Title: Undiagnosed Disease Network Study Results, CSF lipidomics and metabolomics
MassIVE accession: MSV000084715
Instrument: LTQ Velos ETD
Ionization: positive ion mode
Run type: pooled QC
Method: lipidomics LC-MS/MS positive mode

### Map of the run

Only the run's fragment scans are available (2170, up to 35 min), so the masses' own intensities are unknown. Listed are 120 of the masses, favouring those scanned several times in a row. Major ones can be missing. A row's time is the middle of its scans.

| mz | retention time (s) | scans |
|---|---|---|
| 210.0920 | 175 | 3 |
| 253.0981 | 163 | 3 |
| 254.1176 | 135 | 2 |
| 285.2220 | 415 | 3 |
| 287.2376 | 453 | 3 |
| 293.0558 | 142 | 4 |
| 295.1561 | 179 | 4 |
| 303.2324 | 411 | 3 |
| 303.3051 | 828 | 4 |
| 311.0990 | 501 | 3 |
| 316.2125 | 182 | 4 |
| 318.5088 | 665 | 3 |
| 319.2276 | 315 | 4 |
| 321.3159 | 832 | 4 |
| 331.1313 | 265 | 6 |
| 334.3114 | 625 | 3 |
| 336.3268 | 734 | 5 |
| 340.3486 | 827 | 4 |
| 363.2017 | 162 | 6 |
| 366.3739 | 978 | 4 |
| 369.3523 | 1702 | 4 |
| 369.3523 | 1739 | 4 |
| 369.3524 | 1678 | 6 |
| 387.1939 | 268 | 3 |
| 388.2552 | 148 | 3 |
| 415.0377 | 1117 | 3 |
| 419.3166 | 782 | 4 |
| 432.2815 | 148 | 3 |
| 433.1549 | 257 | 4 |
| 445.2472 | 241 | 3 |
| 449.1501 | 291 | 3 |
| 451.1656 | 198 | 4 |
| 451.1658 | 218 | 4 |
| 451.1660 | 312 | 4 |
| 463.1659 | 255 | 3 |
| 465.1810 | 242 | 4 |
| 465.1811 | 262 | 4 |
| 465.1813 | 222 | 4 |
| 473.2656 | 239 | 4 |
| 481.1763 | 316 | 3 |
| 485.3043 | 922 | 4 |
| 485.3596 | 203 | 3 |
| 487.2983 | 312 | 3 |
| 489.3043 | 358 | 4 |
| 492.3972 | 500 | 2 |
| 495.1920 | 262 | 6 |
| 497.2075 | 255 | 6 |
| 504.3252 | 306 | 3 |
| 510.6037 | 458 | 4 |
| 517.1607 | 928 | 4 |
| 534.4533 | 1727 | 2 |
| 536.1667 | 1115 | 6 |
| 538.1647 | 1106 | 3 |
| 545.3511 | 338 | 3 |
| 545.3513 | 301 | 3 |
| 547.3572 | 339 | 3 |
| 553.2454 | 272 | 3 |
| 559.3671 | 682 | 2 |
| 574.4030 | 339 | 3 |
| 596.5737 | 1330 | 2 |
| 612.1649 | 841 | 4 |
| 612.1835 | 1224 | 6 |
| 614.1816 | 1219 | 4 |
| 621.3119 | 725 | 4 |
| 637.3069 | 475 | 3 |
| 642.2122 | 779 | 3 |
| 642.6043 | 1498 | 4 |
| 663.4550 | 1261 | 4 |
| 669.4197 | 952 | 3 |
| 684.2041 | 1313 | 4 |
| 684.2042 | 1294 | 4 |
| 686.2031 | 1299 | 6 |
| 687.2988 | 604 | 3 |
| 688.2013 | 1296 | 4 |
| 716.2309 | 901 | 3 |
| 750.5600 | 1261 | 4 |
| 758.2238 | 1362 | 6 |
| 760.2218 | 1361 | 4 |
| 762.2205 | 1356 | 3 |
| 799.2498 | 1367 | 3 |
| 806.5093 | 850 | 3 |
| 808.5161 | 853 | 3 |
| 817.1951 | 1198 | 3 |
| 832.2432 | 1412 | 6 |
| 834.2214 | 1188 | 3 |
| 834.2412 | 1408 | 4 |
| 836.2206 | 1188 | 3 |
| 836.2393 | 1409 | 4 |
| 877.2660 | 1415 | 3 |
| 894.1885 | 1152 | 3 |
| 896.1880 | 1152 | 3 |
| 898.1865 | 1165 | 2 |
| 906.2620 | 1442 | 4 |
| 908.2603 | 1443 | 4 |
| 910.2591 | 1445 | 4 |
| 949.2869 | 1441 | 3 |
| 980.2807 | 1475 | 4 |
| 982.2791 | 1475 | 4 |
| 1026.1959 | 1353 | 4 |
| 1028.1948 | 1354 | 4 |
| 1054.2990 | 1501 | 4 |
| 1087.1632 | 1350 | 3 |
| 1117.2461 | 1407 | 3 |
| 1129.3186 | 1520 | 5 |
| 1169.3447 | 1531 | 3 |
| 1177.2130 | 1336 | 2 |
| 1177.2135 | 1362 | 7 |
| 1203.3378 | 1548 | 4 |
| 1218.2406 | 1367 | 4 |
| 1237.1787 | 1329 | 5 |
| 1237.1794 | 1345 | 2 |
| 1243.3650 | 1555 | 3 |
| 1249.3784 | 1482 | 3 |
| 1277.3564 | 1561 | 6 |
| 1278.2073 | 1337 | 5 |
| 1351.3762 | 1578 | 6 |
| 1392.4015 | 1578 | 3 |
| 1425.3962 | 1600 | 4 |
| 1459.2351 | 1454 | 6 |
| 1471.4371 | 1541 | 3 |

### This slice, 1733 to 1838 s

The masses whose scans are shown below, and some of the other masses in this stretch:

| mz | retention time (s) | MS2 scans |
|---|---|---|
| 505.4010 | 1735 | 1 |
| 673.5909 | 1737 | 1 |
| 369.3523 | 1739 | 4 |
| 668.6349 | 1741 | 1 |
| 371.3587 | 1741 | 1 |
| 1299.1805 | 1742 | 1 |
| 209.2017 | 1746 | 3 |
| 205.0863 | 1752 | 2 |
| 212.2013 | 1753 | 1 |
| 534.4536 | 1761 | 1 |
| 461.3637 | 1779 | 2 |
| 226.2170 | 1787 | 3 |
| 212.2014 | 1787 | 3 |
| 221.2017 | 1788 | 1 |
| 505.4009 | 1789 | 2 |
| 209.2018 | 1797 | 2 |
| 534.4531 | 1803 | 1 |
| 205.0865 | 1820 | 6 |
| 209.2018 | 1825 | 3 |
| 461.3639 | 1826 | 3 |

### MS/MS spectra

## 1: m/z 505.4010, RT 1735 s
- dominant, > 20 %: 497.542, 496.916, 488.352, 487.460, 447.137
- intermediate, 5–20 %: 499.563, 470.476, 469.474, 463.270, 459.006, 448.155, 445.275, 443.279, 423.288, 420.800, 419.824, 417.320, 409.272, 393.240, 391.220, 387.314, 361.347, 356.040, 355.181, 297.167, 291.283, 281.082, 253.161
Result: Ion formula probably C30H53N2O4+. This scan alone may not settle the call.

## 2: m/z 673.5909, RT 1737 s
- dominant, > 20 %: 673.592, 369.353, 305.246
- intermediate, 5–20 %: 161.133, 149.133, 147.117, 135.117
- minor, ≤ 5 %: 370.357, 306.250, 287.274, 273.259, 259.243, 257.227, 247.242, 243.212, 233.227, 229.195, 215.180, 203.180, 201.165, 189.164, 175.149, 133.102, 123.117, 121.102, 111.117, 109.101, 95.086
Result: Ion C45H78NaO2+, likely [M+Na]+ of C45H78O2; structure open.
Peak formulas, by exact mass:
673.592 = C45H78NaO2+ precursor
369.353 = C27H45+
305.246 = C18H34NaO2+
175.149 = C13H19+
161.133 = C12H17+
149.133 = C11H17+
147.117 = C11H15+
135.117 = C10H15+
109.101 = C8H13+

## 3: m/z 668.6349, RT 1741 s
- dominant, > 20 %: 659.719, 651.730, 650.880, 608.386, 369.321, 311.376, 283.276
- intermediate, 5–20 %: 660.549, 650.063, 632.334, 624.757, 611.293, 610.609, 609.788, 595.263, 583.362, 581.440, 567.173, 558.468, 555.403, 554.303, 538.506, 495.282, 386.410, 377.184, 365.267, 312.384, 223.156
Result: Appears at about the same time as scan 2, and together they fit one molecule, C45H78O2, as [M+Na]+ there and [M+NH4]+ here. The ion is then C45H82NO2+.

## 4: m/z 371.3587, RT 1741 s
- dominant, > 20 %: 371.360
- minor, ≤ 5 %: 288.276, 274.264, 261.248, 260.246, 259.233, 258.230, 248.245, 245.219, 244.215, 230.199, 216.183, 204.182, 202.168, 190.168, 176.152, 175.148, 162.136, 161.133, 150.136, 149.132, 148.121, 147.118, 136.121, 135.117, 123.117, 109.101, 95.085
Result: Small ions: 161.133 C12H17+, 147.118 C11H15+, 135.117 C10H15+, 123.117 C9H15+, 95.085 C7H11+. Formula: undetermined. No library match.

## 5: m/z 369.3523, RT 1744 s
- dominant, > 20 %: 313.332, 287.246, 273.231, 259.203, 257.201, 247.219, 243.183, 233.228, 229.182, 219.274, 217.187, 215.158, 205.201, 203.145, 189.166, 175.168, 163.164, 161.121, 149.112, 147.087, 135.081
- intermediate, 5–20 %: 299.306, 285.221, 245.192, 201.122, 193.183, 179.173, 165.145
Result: Small ions: 135.081 C9H11O+. Formula: undetermined. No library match.

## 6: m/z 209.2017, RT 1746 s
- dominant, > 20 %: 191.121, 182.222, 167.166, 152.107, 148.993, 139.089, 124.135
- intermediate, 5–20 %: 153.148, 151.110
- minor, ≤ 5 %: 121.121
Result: Ion formula C13H25N2+; adduct and structure open. This scan alone may not settle the call.

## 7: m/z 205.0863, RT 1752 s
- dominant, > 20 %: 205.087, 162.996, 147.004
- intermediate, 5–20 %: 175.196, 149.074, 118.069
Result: Ion formula probably C12H13O3+. This scan alone may not settle the call.

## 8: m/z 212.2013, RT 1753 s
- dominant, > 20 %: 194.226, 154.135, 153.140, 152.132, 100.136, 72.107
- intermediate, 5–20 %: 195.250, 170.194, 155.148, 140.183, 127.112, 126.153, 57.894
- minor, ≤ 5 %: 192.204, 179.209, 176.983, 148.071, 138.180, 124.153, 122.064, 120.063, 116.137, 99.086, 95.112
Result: Ion formula probably C13H26NO+.

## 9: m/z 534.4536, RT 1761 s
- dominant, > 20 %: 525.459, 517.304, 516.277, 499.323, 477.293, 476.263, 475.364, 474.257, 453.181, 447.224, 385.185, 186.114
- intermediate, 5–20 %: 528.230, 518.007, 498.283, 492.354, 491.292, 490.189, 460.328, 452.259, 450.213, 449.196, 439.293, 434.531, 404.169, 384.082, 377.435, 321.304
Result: Ion formula probably C33H60NO4+. This scan alone may not settle the call.

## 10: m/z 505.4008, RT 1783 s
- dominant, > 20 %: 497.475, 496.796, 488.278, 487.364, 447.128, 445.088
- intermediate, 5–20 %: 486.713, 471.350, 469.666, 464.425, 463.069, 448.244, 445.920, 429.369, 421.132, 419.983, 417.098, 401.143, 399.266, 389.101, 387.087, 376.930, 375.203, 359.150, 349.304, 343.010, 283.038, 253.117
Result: Ion formula probably C30H53N2O4+. This scan alone may not settle the call.

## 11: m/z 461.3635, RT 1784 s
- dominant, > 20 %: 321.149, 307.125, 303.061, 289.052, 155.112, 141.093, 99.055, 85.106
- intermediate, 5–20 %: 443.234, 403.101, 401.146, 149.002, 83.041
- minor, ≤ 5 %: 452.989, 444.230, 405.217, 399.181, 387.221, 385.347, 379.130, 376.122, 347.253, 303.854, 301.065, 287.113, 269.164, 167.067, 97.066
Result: Ion formula probably C29H49O4+. This scan alone may not settle the call. Much of the strong signal is not assigned to this ion.

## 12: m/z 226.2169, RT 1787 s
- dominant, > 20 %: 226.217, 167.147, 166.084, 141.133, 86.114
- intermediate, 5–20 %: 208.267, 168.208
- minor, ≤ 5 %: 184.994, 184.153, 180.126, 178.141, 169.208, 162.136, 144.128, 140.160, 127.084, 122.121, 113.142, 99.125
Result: Ion formula probably C14H28NO+. This scan alone may not settle the call. Much of the strong signal is not assigned to this ion.

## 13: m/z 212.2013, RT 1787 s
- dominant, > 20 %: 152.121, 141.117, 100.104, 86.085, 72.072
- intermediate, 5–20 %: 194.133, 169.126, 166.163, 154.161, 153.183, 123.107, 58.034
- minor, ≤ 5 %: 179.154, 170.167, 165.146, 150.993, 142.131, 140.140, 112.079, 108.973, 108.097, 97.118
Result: Ion formula probably C13H26NO+. This scan alone may not settle the call. Much of the strong signal is not assigned to this ion.

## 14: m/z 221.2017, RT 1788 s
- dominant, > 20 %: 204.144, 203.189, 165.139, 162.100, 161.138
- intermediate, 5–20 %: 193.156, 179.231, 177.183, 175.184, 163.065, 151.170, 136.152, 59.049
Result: Losses from the precursor: C4H8 to 165.139. Small ions: 165.139 C10H17N2+. Formula: undetermined. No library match.

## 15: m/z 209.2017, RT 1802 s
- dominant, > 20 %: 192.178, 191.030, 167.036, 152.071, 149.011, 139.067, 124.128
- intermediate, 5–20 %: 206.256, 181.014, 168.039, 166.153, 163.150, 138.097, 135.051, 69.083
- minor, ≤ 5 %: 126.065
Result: Reads as siloxane background ion. This scan alone may not settle the call.

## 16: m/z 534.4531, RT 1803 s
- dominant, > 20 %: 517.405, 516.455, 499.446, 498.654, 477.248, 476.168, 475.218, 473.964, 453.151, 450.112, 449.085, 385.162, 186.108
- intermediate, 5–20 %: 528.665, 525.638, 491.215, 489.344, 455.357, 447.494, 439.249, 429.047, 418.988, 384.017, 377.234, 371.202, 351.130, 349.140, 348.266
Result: Ion formula probably C33H60NO4+. This scan alone may not settle the call. Much of the strong signal is not assigned to this ion.

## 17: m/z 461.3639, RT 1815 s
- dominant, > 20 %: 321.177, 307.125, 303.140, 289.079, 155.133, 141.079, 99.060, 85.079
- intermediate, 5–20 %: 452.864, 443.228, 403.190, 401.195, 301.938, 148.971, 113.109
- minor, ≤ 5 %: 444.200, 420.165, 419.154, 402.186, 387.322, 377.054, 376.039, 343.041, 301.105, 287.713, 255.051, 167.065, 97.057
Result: Ion formula probably C29H49O4+. Another ion of the same compound would help confirm this. Much of the strong signal is not assigned to this ion.

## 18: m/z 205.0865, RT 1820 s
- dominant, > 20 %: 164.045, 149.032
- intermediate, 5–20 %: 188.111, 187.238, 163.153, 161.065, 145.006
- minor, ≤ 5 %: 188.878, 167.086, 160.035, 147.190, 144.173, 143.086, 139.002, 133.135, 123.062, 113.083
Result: Ion formula C12H13O3+; adduct and structure open. This scan alone may not settle the call. Much of the strong signal is not assigned to this ion.

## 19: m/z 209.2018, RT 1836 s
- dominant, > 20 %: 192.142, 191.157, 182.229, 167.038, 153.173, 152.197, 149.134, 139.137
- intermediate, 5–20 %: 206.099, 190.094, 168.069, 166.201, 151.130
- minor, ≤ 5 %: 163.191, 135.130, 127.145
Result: Ion formula C13H25N2+; adduct and structure open. This scan alone may not settle the call.

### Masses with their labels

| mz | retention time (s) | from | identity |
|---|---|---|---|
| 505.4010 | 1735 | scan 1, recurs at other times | tentatively C30H53N2O4+ (perhaps background, or a peak's tail) |
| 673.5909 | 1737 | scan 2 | probably C45H78O2 [M+Na]+ |
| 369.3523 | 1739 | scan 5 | not assigned |
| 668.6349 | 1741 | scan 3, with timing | probably [M+NH4]+ of the molecule that gives 673.5909 (C45H78O2) |
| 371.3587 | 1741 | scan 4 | not assigned |
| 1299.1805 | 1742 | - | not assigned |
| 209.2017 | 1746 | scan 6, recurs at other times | probably C13H25N2+ (perhaps background, or a peak's tail) |
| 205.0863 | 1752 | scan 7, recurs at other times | tentatively C12H13O3+ (perhaps background, or a peak's tail) |
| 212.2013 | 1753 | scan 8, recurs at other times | tentatively C13H26NO+ (perhaps background, or a peak's tail) |
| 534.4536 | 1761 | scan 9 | tentatively C33H60NO4+ |
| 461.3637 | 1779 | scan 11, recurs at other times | tentatively C29H49O4+ (the spectrum may be mixed) (perhaps background, or a peak's tail) |
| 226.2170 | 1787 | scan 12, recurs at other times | tentatively C14H28NO+ (the spectrum may be mixed) (perhaps background, or a peak's tail) |
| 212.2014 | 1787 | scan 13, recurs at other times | tentatively C13H26NO+ (the spectrum may be mixed) (perhaps background, or a peak's tail) |
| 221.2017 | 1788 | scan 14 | not assigned |
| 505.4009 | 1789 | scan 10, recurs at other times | tentatively C30H53N2O4+ (perhaps background, or a peak's tail) |
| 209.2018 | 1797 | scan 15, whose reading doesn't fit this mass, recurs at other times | not assigned (perhaps background, or a peak's tail) |
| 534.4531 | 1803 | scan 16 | tentatively C33H60NO4+ (the spectrum may be mixed) |
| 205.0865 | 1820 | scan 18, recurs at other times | probably C12H13O3+ (the spectrum may be mixed) (perhaps background, or a peak's tail) |
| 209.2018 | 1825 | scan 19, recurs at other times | probably C13H25N2+ (perhaps background, or a peak's tail) |
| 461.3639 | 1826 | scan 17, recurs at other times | tentatively C29H49O4+ (the spectrum may be mixed) (perhaps background, or a peak's tail) |

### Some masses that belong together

- At 1737 s, 2 masses probably come from one molecule, C45H78O2: 673.5909 [M+Na]+ and 668.6349 [M+NH4]+.